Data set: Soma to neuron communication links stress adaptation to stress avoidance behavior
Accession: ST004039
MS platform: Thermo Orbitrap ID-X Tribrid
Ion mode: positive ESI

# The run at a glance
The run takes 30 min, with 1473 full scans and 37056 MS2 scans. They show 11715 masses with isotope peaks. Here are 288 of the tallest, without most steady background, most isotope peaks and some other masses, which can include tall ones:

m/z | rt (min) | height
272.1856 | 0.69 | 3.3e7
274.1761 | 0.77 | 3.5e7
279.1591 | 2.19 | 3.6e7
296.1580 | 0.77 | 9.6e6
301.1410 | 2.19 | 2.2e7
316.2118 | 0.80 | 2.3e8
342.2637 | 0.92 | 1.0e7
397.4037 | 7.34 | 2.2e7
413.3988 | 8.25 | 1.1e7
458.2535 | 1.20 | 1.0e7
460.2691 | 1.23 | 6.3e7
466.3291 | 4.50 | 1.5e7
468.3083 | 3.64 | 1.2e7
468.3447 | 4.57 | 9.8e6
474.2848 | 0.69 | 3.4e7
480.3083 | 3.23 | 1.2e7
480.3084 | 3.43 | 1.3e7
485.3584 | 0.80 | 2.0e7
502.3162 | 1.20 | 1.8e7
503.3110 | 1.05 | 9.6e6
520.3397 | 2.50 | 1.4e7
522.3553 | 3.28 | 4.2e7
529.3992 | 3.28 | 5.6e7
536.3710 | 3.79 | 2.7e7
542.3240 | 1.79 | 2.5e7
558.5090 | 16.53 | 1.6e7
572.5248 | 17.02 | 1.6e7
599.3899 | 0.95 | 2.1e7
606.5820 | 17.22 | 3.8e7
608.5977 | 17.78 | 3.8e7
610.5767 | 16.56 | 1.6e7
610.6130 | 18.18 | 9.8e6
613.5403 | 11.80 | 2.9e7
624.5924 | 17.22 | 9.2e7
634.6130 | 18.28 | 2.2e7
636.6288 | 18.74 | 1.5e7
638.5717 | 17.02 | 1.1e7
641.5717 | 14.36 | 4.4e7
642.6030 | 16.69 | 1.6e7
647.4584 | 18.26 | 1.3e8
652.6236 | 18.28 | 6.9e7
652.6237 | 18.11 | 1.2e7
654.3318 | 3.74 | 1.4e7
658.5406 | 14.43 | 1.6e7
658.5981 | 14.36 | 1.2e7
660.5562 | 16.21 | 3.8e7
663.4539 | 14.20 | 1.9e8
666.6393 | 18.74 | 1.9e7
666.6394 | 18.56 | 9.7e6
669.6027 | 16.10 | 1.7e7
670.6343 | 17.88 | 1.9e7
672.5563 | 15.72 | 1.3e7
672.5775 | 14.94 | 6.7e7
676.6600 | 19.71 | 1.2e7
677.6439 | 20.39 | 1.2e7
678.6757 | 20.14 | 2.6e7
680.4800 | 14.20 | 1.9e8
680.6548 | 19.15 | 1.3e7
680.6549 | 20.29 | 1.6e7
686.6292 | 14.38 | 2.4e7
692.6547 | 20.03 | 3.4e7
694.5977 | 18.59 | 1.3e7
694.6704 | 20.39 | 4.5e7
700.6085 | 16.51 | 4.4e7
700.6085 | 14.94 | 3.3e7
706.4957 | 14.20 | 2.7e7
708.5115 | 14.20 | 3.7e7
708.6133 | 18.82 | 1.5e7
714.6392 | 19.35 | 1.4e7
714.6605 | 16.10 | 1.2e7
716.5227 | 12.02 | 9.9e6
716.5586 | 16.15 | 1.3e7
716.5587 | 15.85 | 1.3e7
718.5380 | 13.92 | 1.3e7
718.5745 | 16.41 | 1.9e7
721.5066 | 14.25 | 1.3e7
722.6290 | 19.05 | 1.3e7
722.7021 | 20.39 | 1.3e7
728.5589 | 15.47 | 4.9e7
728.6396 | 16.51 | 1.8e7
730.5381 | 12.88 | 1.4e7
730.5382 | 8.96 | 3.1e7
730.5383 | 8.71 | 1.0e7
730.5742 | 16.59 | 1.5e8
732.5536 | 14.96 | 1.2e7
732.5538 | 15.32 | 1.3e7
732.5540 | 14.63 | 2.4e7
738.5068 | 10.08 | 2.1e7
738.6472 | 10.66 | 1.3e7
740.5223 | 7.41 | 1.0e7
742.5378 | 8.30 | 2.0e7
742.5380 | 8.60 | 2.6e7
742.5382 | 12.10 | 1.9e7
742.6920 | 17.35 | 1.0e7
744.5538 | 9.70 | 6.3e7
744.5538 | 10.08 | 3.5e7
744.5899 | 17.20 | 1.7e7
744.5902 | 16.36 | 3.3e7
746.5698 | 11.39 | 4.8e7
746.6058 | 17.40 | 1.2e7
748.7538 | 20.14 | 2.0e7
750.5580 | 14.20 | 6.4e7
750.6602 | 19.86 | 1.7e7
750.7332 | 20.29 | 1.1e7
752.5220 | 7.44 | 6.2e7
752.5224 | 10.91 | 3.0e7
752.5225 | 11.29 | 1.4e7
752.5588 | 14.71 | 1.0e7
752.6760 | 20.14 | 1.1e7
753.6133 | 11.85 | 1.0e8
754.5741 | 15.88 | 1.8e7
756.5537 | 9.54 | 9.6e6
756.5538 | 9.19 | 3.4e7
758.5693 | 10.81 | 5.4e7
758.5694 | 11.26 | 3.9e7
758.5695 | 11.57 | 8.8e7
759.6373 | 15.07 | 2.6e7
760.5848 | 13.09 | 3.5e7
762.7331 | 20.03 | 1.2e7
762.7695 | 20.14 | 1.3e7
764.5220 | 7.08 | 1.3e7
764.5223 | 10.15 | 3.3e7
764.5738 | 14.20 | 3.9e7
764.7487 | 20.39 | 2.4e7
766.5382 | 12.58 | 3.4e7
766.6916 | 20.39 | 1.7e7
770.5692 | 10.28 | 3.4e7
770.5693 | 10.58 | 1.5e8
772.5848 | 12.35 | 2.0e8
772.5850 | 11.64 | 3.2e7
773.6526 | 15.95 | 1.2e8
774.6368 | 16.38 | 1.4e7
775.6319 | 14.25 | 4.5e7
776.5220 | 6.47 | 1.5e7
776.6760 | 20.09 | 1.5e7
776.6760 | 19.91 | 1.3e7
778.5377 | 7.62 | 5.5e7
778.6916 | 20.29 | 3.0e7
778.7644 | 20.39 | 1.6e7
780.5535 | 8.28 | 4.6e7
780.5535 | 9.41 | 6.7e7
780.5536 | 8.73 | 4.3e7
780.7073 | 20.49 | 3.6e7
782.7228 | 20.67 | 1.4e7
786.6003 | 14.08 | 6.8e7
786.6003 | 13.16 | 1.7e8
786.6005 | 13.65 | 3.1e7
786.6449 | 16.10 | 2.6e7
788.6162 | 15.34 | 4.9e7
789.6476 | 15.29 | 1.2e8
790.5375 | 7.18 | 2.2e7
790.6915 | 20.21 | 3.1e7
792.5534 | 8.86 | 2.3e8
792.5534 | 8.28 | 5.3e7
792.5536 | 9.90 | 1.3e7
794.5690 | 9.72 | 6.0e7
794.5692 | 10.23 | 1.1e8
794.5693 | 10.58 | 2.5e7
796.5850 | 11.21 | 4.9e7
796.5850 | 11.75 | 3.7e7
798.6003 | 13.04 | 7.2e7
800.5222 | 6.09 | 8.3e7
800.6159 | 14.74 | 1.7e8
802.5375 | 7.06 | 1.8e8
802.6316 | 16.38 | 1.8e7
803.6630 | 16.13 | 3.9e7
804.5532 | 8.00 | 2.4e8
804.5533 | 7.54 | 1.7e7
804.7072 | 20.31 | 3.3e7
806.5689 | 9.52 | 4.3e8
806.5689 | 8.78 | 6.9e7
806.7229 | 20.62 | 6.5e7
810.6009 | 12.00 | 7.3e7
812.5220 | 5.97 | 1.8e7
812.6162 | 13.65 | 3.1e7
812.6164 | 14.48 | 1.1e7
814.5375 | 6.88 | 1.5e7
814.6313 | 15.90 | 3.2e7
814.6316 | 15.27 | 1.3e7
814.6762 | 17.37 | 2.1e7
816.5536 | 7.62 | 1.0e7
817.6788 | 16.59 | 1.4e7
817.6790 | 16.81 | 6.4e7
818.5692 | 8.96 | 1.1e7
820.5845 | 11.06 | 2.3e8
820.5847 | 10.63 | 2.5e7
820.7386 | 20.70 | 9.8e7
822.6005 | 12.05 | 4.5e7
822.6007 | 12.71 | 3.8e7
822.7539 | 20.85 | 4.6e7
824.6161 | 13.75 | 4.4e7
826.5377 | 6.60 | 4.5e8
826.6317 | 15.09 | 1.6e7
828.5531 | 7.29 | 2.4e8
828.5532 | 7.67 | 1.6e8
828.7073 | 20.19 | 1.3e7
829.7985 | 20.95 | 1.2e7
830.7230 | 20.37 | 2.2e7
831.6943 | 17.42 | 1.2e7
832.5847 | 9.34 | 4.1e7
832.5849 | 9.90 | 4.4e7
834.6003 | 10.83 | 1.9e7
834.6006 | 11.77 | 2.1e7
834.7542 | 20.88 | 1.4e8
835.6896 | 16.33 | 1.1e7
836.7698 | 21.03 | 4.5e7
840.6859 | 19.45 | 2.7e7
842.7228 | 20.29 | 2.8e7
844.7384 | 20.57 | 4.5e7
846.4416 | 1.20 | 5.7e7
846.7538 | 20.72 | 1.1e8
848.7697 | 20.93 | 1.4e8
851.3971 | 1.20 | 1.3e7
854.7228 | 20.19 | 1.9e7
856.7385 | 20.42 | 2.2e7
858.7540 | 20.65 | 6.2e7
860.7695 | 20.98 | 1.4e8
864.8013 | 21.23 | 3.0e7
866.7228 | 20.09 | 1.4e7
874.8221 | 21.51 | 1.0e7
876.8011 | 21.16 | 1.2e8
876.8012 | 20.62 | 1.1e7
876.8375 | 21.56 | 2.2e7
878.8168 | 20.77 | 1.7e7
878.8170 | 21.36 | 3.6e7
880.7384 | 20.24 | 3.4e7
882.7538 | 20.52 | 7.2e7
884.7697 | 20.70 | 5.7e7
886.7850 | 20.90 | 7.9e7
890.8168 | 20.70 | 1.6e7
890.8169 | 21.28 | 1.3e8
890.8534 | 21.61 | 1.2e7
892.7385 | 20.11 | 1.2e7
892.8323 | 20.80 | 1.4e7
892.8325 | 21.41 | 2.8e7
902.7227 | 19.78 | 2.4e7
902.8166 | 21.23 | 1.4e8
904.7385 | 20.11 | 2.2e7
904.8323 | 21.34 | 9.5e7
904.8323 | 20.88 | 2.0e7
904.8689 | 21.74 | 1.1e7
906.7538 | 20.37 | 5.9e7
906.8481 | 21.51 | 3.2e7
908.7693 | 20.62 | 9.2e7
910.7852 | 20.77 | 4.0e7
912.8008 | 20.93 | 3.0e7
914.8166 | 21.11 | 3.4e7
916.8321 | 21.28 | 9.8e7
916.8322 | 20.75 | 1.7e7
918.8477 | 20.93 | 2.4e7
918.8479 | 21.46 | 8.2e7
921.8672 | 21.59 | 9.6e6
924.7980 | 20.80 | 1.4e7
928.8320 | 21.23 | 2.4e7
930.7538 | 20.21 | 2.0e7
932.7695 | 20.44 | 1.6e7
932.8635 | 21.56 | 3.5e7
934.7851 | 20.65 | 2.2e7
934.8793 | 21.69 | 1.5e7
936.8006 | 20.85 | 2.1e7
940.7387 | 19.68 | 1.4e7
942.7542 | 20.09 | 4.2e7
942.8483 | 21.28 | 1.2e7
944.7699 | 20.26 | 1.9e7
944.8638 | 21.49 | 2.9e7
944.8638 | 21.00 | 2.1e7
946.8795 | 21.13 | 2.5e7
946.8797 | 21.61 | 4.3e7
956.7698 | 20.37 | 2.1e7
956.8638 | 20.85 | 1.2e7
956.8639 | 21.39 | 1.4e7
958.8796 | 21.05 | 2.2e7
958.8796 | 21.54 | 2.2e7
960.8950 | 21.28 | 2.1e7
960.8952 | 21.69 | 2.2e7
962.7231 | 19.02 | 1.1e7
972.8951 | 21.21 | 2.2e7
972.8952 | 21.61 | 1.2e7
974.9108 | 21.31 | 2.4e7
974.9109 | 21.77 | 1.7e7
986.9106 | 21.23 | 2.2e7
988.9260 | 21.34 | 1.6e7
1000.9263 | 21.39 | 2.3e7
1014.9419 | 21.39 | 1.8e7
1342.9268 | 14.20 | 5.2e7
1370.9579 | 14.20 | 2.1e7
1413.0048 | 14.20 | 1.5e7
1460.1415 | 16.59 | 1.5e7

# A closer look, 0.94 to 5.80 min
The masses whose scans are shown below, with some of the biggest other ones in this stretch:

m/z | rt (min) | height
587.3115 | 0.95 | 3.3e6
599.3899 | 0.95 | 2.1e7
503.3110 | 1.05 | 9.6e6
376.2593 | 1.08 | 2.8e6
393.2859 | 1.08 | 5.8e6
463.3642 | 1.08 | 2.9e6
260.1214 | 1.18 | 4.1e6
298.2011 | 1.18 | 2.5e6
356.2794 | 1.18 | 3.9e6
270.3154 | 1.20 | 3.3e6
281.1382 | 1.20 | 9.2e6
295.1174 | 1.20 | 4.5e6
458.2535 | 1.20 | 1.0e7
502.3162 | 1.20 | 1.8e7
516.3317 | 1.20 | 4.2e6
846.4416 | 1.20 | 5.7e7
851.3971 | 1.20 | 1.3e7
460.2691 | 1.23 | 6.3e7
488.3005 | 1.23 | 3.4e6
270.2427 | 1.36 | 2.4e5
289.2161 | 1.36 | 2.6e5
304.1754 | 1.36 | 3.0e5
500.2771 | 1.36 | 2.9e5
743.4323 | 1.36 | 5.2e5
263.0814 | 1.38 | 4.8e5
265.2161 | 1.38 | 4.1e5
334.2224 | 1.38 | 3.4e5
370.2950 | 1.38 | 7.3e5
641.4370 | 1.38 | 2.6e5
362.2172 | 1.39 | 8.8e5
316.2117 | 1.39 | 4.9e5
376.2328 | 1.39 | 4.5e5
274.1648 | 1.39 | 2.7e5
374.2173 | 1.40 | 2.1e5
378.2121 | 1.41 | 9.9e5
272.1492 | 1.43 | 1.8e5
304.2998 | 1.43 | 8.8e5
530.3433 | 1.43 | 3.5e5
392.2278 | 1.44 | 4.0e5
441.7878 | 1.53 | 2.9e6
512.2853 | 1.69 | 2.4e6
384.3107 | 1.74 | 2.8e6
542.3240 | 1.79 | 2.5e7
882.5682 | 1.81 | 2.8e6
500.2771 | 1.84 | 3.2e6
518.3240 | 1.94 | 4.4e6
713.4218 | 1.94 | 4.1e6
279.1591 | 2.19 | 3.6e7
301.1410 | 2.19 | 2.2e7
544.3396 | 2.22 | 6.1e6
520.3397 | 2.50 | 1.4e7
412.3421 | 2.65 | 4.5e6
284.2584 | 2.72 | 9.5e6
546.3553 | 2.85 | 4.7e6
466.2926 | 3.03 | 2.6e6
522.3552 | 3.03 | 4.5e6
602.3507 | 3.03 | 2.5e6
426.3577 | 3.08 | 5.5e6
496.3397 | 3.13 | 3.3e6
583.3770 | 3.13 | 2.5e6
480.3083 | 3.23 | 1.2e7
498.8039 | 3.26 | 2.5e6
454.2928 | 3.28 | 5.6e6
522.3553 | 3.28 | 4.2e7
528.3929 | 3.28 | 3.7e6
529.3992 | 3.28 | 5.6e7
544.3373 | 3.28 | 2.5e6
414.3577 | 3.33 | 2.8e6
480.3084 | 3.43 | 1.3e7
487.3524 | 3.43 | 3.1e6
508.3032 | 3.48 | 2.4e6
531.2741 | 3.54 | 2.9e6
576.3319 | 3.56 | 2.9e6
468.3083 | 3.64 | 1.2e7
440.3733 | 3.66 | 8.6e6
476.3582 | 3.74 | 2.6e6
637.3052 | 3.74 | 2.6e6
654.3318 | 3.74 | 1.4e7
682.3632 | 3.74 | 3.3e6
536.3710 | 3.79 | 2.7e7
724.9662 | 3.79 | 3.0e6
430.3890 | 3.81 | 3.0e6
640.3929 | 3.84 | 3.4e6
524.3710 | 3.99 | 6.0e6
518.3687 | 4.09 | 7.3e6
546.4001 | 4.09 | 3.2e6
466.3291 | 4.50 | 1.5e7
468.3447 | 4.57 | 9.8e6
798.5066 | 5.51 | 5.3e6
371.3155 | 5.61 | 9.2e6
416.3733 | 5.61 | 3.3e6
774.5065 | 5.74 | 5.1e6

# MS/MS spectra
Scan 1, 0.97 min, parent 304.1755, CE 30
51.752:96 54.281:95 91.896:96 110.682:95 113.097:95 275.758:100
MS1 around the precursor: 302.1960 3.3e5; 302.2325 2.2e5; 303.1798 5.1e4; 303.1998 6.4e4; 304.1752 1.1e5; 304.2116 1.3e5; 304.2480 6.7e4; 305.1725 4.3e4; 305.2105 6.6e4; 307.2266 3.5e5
Ion formula probably C14H26NO6+. This scan alone may not settle the call. Much of the strong signal is not assigned to this ion. The spectrum may be mixed.

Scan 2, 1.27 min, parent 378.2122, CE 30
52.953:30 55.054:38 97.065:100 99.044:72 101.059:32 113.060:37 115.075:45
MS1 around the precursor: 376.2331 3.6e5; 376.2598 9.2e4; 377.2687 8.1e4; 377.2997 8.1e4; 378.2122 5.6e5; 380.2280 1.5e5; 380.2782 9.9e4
Likely formula C17H28O8 ([M+NH4]+, ion C17H32NO8+).
Ranked candidates for C17H28O8 [M+NH4]+:
- C(OCC(COCC1CO1)(COCC1CO1)COCC1CO1)C1CO1 0.28
- CCC(=O)OCC(COC(=O)CC)(COC(=O)CC)COC(=O)CC 0.05
- other 0.67
Assigned peaks:
- m/z 115.075 C6H11O2+
- m/z 113.060 C6H9O2+
- m/z 101.059 C5H9O2+
- m/z 99.044 C5H7O2+
- m/z 97.065 C6H9O+
- m/z 55.054 C4H7+

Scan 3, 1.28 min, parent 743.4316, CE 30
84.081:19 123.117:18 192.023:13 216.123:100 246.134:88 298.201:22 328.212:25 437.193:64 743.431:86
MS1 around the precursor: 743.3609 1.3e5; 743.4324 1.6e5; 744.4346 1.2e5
Low-mass fragments fit 123.117 C9H15+, 84.081 C5H10N+. No confident formula. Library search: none.

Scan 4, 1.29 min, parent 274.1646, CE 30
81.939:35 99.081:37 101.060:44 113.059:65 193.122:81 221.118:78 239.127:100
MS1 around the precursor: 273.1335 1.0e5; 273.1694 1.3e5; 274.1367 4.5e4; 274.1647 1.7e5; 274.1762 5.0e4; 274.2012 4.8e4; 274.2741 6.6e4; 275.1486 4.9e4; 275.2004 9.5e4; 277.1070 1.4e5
Likely formula C13H20O5 ([M+NH4]+, ion C13H24NO5+).
Assigned peaks:
- m/z 239.127 C13H19O4+ (H2O + NH3 lost)
- m/z 193.122 C12H17O2+
- m/z 113.059 C6H9O2+
- m/z 101.060 C5H9O2+
- m/z 99.081 C6H11O+

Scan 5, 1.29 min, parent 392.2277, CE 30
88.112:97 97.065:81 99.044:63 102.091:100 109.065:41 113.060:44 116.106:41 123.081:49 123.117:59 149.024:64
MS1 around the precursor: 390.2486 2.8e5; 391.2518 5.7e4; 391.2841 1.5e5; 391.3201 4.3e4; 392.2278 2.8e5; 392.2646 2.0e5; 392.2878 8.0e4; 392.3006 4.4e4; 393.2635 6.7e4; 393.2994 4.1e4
Ion formula probably C18H34NO8+. The spectrum may be mixed.
Assigned peaks:
- m/z 149.024 C8H5O3+
- m/z 123.117 C9H15+
- m/z 123.081 C8H11O+
- m/z 116.106 C6H14NO+
- m/z 113.060 C6H9O2+
- m/z 109.065 C7H9O+
- m/z 102.091 C5H12NO+
- m/z 99.044 C5H7O2+
- m/z 97.065 C6H9O+
- m/z 88.112 C5H14N+

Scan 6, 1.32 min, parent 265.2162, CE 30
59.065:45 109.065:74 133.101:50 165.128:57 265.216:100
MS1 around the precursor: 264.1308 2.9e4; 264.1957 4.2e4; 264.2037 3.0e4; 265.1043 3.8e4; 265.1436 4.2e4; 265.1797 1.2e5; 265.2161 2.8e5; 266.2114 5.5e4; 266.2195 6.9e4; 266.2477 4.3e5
Composition C17H29O2+; not identified further.
Ranked candidates for C17H28O2 [M+H]+:
- Scopranone B, CC=C(CC)C1=C(CC(CC)CC)C(=O)C(CC)O1 0.18
- 1-(3,3-diethoxy-2-methylpropyl)-4-propan-2-ylbenzene, CCOC(OCC)C(C)Cc1ccc(C(C)C)cc1 0.04
- other 0.78
Assigned peaks:
- m/z 265.216 C17H29O2+ (precursor)
- m/z 165.128 C11H17O+
- m/z 133.101 C10H13+
- m/z 109.065 C7H9O+

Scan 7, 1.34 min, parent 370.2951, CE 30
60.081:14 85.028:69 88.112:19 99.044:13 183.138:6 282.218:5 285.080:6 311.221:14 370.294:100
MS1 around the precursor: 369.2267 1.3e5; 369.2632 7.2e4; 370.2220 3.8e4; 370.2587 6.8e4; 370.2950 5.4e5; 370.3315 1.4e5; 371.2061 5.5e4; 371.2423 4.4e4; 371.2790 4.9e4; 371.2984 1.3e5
Level 3: CAR 14:1 | C21H39NO4 | [M+H]+.
Assigned peaks:
- m/z 370.294 C21H40NO4+ (precursor)
- m/z 311.221 C18H31O4+ (C3H9N lost)
- m/z 183.138 C11H19O2+
- m/z 99.044 C5H7O2+
- m/z 88.112 C5H14N+
- m/z 85.028 C4H5O2+
- m/z 60.081 C3H10N+

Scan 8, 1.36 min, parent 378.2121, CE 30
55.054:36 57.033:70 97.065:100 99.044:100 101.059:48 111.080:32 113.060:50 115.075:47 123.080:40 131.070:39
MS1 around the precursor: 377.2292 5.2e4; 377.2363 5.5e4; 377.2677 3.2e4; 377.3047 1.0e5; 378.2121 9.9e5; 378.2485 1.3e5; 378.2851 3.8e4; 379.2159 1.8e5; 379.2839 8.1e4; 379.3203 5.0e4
Composition C17H32NO8+; not identified further.
Assigned peaks:
- m/z 131.070 C6H11O3+
- m/z 123.080 C8H11O+
- m/z 115.075 C6H11O2+
- m/z 113.060 C6H9O2+
- m/z 111.080 C7H11O+
- m/z 101.059 C5H9O2+
- m/z 99.044 C5H7O2+
- m/z 97.065 C6H9O+
- m/z 57.033 C3H5O+
- m/z 55.054 C4H7+

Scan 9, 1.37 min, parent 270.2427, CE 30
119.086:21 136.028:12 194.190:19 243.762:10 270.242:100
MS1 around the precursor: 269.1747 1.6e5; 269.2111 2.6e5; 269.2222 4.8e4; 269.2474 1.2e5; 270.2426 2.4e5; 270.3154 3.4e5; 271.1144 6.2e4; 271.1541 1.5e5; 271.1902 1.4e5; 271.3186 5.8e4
Composition C16H32NO2+; not identified further.
Assigned peaks:
- m/z 270.242 C16H32NO2+ (precursor)
- m/z 194.190 C13H24N+ (C3H8O2 lost)
- m/z 119.086 C9H11+

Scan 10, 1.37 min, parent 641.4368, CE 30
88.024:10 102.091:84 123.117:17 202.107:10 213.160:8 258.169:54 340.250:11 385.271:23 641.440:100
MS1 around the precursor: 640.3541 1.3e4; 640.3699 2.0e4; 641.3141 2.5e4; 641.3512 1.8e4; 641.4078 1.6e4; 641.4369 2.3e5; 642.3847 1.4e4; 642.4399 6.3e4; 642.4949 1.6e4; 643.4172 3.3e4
Low-mass fragments fit 123.117 C9H15+, 102.091 C5H12NO+. No confident formula. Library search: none.

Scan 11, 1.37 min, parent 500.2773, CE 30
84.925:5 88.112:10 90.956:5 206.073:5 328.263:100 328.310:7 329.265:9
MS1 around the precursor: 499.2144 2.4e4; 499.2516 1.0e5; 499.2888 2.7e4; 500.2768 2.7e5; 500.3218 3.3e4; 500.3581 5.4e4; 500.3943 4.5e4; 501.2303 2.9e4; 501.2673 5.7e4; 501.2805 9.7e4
Low-mass fragments fit 88.112 C5H14N+. Candidate ion formulas, none certain: C26H43ClNO6+ 0.19. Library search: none.

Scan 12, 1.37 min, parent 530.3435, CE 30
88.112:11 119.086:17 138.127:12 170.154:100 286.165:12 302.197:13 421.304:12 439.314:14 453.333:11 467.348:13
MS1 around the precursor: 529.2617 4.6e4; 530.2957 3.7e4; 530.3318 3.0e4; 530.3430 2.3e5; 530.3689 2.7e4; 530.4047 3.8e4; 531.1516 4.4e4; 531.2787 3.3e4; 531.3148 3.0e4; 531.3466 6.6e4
Low-mass fragments fit 170.154 C10H20NO+, 138.127 C9H16N+, 119.086 C9H11+, 88.112 C5H14N+. Candidate ion formulas, none certain: C26H48N3O8+ 0.13. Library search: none.

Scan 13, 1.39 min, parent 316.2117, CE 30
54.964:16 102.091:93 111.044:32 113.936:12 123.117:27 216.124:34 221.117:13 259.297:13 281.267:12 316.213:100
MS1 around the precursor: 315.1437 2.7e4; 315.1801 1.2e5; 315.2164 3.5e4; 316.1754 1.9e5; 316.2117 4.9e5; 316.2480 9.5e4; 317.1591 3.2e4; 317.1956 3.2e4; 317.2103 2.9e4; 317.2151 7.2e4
Ion formula probably C16H30NO5+. This scan alone may not settle the call.
Ranked candidates for C16H29NO5 [M+H]+:
- COC(=O)CCC(=O)OCCN1C(C)(C)CC(O)CC1(C)C 0.31
- C=C(CC(=O)OC)OOCCN1C(C)(C)CC(O)CC1(C)C 0.06
- other 0.63
Assigned peaks:
- m/z 316.213 C16H30NO5+ (precursor)
- m/z 221.117 C13H17O3+
- m/z 216.124 C10H18NO4+
- m/z 123.117 C9H15+
- m/z 111.044 C6H7O2+
- m/z 102.091 C5H12NO+

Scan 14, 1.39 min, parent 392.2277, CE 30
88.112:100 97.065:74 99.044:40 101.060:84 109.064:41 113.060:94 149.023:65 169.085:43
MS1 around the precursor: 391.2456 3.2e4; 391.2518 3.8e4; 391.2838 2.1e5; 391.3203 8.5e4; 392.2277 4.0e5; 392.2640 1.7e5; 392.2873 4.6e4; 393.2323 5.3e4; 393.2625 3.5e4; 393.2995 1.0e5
Ion formula probably C18H34NO8+. This scan alone may not settle the call.
Assigned peaks:
- m/z 169.085 C9H13O3+
- m/z 149.023 C8H5O3+
- m/z 113.060 C6H9O2+
- m/z 109.064 C7H9O+
- m/z 101.060 C5H9O2+
- m/z 99.044 C5H7O2+
- m/z 97.065 C6H9O+
- m/z 88.112 C5H14N+

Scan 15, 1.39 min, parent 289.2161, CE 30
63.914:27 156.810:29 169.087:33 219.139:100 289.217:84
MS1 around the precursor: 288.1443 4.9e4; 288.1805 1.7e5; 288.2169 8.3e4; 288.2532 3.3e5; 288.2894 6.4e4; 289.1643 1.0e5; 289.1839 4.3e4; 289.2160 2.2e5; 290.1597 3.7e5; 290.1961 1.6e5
Ion formula probably C19H29O2+. This scan alone may not settle the call. The spectrum may be mixed.

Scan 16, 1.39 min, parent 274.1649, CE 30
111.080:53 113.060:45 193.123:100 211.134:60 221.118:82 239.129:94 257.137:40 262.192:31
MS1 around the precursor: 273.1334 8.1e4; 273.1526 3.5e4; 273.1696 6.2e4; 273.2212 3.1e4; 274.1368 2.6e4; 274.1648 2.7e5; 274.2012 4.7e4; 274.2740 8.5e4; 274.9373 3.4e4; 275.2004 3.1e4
Likely formula C13H20O5 ([M+NH4]+, ion C13H24NO5+).

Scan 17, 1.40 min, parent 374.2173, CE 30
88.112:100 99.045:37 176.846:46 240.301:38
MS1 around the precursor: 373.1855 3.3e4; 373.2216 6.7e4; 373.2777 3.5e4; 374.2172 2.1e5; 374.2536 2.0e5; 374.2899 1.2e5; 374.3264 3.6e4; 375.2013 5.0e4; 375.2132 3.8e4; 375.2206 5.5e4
Ion formula probably C18H32NO7+. The spectrum may be mixed.
Assigned peaks:
- m/z 99.045 C5H7O2+
- m/z 88.112 C5H14N+

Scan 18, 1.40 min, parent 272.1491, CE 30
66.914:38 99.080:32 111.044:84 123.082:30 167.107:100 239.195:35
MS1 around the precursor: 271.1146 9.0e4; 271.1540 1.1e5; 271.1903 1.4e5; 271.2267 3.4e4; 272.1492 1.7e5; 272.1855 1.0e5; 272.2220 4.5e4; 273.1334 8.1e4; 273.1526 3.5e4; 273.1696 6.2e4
Composition C13H22NO5+; not identified further. This scan alone may not settle the call. The spectrum may be mixed.
Assigned peaks:
- m/z 167.107 C10H15O2+
- m/z 111.044 C6H7O2+
- m/z 99.080 C6H11O+

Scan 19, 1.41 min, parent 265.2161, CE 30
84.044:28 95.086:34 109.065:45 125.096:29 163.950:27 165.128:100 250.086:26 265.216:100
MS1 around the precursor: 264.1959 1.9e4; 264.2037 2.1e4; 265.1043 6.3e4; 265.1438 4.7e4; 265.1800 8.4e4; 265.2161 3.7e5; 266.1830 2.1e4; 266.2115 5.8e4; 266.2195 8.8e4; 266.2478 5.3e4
Ion formula probably C17H29O2+.
Assigned peaks:
- m/z 265.216 C17H29O2+ (precursor)
- m/z 165.128 C11H17O+
- m/z 125.096 C8H13O+
- m/z 109.065 C7H9O+
- m/z 95.086 C7H11+

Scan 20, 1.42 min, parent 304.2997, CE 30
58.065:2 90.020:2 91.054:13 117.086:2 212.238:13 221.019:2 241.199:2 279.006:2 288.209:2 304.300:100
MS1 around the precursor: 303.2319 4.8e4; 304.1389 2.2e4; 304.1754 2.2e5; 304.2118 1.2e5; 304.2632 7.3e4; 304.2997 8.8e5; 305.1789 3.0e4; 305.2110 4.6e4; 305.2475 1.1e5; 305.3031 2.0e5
Benzododecinium, CCCCCCCCCCCC[N+](C)(C)Cc1ccccc1 or a close isomer (C21H38N, [M]+).
Assigned peaks:
- m/z 304.300 C21H38N+ (precursor)
- m/z 212.238 C14H30N+ (C7H8 lost)
- m/z 91.054 C7H7+
- m/z 58.065 C3H8N+

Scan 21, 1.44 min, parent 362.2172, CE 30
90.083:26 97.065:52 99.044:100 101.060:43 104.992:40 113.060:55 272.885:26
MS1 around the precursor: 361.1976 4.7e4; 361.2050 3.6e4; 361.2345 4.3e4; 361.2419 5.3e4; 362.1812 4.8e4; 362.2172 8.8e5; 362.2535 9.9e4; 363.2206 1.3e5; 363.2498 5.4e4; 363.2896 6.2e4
Composition C17H32NO7+; not identified further.
Ranked candidates for C17H28O7 [M+NH4]+:
- [6-oxo-6-(2-prop-2-enoyloxyethoxy)hexyl] 6-hydroxyhexanoate, C=CC(=O)OCCOC(=O)CCCCCOC(=O)CCCCCO 0.11
- C=CC(=O)OCCCOC(C1COC(C)(C)O1)C1COC(C)(C)O1 0.04
- other 0.85
Assigned peaks:
- m/z 113.060 C6H9O2+
- m/z 101.060 C5H9O2+
- m/z 99.044 C5H7O2+
- m/z 97.065 C6H9O+

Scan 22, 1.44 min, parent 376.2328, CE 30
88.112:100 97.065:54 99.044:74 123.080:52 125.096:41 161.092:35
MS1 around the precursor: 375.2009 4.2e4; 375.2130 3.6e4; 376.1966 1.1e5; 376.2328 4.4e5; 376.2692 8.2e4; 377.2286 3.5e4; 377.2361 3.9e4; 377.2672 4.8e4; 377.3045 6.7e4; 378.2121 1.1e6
Ion formula probably C18H34NO7+.
Assigned peaks:
- m/z 125.096 C8H13O+
- m/z 123.080 C8H11O+
- m/z 99.044 C5H7O2+
- m/z 97.065 C6H9O+
- m/z 88.112 C5H14N+

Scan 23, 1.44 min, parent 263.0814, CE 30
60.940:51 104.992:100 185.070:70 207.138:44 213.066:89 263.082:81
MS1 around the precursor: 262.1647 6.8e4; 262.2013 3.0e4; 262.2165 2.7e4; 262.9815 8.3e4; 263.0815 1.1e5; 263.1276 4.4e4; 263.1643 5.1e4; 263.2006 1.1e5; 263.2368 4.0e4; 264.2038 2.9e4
Composition C16H11N2O2+; not identified further. This scan alone may not settle the call. The spectrum may be mixed.

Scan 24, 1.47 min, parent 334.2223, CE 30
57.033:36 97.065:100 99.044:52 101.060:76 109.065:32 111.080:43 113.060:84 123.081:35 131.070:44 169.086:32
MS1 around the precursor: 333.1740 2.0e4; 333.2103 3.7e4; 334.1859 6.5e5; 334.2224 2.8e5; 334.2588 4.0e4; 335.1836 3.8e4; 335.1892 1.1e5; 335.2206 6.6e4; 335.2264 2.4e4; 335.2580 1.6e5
Ion formula probably C16H32NO6+. The spectrum may be mixed.
Assigned peaks:
- m/z 169.086 C9H13O3+
- m/z 131.070 C6H11O3+
- m/z 123.081 C8H11O+
- m/z 113.060 C6H9O2+
- m/z 111.080 C7H11O+
- m/z 109.065 C7H9O+
- m/z 101.060 C5H9O2+
- m/z 99.044 C5H7O2+
- m/z 97.065 C6H9O+
- m/z 57.033 C3H5O+

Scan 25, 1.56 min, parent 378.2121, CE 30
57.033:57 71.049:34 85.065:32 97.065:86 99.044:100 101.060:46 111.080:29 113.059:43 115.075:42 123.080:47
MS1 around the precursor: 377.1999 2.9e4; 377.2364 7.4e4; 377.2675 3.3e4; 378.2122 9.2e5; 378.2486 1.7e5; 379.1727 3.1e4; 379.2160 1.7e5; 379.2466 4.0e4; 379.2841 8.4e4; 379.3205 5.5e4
Ion formula probably C17H32NO8+.
Assigned peaks:
- m/z 123.080 C8H11O+
- m/z 115.075 C6H11O2+
- m/z 113.059 C6H9O2+
- m/z 111.080 C7H11O+
- m/z 101.060 C5H9O2+
- m/z 99.044 C5H7O2+
- m/z 97.065 C6H9O+
- m/z 85.065 C5H9O+
- m/z 71.049 C4H7O+
- m/z 57.033 C3H5O+

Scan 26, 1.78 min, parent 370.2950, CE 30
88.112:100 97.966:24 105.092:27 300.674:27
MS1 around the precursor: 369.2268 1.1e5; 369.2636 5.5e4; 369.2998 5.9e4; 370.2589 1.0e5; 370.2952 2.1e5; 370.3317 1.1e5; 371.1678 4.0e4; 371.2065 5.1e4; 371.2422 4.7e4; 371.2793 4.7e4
Ion formula probably C21H40NO4+. The spectrum may be mixed.
Assigned peaks:
- m/z 105.092 C5H13O2+
- m/z 88.112 C5H14N+

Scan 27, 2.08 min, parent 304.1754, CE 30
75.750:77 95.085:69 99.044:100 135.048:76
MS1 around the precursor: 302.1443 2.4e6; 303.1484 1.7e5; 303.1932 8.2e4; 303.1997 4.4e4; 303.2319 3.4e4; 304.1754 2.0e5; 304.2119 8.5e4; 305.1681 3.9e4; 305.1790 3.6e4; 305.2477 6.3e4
Ion formula probably C14H26NO6+. This scan alone may not settle the call.
Ranked candidates for C14H22O6 [M+NH4]+:
- C=C(C)C(=O)OCCOCCOCCOC(=O)C(=C)C 0.30
- other 0.70
Assigned peaks:
- m/z 99.044 C5H7O2+
- m/z 95.085 C7H11+

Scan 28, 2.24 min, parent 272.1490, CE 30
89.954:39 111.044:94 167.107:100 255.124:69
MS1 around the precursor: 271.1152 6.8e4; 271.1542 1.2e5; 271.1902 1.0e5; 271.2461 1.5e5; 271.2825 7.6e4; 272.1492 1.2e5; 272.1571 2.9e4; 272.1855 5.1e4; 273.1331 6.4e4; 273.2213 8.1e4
Ion formula probably C13H22NO5+.
Assigned peaks:
- m/z 167.107 C10H15O2+
- m/z 111.044 C6H7O2+

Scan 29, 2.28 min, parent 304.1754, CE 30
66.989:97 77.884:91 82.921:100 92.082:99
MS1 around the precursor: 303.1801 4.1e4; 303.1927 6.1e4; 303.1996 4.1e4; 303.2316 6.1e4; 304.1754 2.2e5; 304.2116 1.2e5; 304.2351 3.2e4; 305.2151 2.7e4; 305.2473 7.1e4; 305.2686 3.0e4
Ion formula probably C14H26NO6+. This scan alone may not settle the call. Much of the strong signal is not assigned to this ion. The spectrum may be mixed.

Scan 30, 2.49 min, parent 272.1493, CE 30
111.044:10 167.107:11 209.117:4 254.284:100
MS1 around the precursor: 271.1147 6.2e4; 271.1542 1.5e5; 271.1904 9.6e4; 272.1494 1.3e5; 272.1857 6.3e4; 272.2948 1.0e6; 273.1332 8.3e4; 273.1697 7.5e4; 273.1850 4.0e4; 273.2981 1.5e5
Ion formula probably C13H22NO5+. This scan alone may not settle the call. Much of the strong signal is not assigned to this ion. The spectrum may be mixed.

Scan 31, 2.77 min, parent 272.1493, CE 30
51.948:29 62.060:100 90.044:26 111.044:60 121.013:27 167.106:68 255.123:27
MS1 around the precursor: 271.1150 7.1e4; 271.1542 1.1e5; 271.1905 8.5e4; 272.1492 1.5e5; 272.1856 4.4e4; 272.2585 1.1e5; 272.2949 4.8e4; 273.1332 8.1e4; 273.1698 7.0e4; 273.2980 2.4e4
Composition C13H22NO5+; not identified further. This scan alone may not settle the call. The spectrum may be mixed.
Assigned peaks:
- m/z 255.123 C13H19O5+ (NH3 lost)
- m/z 167.106 C10H15O2+
- m/z 121.013 C3H5O5+
- m/z 111.044 C6H7O2+

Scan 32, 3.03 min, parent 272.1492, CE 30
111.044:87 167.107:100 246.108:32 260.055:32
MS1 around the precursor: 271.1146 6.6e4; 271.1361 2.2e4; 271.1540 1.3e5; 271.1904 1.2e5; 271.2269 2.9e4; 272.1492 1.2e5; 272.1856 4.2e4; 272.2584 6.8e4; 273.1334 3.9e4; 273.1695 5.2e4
Ion formula probably C13H22NO5+. The spectrum may be mixed.
Assigned peaks:
- m/z 167.107 C10H15O2+
- m/z 111.044 C6H7O2+

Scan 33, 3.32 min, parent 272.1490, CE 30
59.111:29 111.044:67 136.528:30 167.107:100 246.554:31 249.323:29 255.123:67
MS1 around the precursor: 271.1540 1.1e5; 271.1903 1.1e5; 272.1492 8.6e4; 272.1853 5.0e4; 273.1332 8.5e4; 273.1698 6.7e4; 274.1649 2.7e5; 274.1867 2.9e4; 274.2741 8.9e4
Ion formula probably C13H22NO5+.
Assigned peaks:
- m/z 255.123 C13H19O5+ (NH3 lost)
- m/z 167.107 C10H15O2+
- m/z 111.044 C6H7O2+

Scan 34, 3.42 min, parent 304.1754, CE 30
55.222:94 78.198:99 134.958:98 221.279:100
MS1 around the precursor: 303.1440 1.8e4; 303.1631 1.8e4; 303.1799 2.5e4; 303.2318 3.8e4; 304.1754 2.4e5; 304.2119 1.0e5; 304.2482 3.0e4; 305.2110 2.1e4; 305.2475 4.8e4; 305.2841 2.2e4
Ion formula probably C14H26NO6+. This scan alone may not settle the call. Much of the strong signal is not assigned to this ion.

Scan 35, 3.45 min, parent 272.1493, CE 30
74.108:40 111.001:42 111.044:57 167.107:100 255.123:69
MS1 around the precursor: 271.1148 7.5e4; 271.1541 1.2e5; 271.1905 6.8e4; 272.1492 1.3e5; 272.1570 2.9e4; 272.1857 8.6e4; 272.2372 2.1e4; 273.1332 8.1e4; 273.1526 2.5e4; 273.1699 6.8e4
Ion formula probably C13H22NO5+. The spectrum may be mixed.
Assigned peaks:
- m/z 255.123 C13H19O5+ (NH3 lost)
- m/z 167.107 C10H15O2+
- m/z 111.044 C6H7O2+

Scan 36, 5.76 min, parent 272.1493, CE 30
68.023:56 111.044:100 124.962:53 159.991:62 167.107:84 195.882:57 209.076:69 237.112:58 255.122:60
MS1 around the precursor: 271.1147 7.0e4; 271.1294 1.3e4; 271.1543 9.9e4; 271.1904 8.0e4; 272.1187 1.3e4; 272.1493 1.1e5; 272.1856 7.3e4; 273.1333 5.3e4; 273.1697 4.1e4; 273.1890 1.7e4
Ion formula probably C13H22NO5+.
Assigned peaks:
- m/z 255.122 C13H19O5+ (NH3 lost)
- m/z 237.112 C13H17O4+ (H2O + NH3 lost)
- m/z 167.107 C10H15O2+
- m/z 111.044 C6H7O2+

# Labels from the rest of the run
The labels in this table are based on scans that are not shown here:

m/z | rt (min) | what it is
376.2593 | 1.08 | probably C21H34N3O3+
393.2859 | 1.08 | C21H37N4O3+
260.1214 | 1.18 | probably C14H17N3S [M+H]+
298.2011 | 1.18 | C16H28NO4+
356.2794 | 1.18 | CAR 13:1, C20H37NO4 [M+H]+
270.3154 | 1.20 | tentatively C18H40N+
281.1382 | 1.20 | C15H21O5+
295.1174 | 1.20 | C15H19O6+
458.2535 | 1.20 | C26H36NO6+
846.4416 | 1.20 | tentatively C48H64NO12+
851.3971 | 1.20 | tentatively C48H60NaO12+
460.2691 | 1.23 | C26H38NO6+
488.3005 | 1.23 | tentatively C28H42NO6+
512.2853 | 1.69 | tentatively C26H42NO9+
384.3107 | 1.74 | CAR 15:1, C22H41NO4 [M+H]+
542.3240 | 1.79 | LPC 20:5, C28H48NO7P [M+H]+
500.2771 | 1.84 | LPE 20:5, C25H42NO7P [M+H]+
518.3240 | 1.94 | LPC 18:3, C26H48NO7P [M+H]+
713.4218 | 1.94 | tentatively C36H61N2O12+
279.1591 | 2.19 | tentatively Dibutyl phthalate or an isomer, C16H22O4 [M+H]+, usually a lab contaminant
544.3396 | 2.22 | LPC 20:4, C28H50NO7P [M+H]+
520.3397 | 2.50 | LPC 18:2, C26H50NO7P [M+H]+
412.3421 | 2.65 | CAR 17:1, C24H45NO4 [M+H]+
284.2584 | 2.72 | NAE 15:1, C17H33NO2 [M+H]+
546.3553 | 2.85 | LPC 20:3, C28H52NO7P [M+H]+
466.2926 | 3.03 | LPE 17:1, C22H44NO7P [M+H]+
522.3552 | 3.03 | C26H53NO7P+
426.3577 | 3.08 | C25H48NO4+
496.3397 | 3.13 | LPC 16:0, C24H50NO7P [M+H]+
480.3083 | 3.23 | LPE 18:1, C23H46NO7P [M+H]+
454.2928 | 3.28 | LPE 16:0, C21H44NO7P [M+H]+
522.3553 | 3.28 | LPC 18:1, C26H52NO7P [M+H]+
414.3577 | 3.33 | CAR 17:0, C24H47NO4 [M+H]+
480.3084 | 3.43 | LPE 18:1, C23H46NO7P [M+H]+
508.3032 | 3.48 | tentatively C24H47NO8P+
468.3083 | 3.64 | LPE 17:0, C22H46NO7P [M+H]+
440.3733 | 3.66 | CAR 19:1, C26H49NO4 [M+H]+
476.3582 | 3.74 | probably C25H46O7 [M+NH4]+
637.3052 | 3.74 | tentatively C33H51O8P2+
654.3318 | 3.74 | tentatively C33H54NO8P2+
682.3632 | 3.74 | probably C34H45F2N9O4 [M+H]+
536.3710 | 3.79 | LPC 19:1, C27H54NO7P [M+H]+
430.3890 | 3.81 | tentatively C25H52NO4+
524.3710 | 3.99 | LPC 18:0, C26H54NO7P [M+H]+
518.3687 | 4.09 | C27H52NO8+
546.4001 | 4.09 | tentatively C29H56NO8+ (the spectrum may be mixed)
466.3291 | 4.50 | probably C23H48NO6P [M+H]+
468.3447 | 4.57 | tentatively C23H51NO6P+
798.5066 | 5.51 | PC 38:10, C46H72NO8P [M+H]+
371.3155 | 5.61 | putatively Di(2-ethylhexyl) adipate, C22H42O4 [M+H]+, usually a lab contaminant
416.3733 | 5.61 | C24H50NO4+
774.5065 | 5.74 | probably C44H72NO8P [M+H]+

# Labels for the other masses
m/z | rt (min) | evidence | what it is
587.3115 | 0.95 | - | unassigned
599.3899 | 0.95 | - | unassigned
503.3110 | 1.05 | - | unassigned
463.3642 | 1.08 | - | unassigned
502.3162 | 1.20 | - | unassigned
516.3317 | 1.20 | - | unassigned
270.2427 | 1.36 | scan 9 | C16H32NO2+
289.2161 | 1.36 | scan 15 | tentatively C19H29O2+ (the spectrum may be mixed)
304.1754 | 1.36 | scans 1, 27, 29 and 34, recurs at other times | tentatively C14H26NO6+ (the spectrum may be mixed) (perhaps background, or a peak's tail)
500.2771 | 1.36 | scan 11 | unassigned
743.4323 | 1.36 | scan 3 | unassigned
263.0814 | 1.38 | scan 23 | probably C16H11N2O2+ (the spectrum may be mixed)
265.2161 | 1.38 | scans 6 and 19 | C17H29O2+
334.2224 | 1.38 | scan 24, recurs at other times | tentatively C16H32NO6+ (the spectrum may be mixed) (perhaps background, or a peak's tail)
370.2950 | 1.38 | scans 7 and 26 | CAR 14:1, C21H39NO4 [M+H]+
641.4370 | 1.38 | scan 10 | unassigned
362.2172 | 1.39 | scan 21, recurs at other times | C17H32NO7+ (perhaps background, or a peak's tail)
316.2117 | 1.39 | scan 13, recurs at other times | tentatively C16H30NO5+ (perhaps background, or a peak's tail)
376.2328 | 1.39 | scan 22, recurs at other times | tentatively C18H34NO7+ (perhaps background, or a peak's tail)
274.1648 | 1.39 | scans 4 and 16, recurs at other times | probably C13H20O5 [M+NH4]+ (perhaps background, or a peak's tail)
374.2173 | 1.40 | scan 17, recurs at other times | tentatively C18H32NO7+ (the spectrum may be mixed) (perhaps background, or a peak's tail)
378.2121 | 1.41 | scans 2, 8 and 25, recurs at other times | probably C17H28O8 [M+NH4]+ (perhaps background, or a peak's tail)
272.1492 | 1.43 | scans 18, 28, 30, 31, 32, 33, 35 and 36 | probably C13H22NO5+ (the spectrum may be mixed)
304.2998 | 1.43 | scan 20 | Benzododecinium or an isomer, C21H38N [M]+, usually a lab contaminant
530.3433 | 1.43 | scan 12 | unassigned
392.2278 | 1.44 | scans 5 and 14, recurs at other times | tentatively C18H34NO8+ (the spectrum may be mixed) (perhaps background, or a peak's tail)
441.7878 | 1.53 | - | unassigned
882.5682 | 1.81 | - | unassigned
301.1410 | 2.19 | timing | probably [M+Na]+ of the molecule that gives 279.1591 (tentatively Dibutyl phthalate or an isomer), usually a lab contaminant
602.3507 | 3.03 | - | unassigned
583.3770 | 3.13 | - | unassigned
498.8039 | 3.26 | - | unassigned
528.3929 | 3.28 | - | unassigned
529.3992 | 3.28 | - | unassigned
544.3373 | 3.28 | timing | probably [M+Na]+ of the molecule that gives 522.3553 (LPC 18:1)
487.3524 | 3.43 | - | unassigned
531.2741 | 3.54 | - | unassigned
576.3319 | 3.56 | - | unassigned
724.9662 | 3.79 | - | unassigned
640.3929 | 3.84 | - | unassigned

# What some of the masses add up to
- At 2.19 min, 2 masses probably come from one molecule, tentatively Dibutyl phthalate or an isomer (C16H22O4), usually a lab contaminant: 279.1591 [M+H]+ and 301.1410 [M+Na]+.
- At 3.28 min, 2 masses probably come from one molecule, LPC 18:1 (C26H52NO7P): 522.3553 [M+H]+ and 544.3373 [M+Na]+.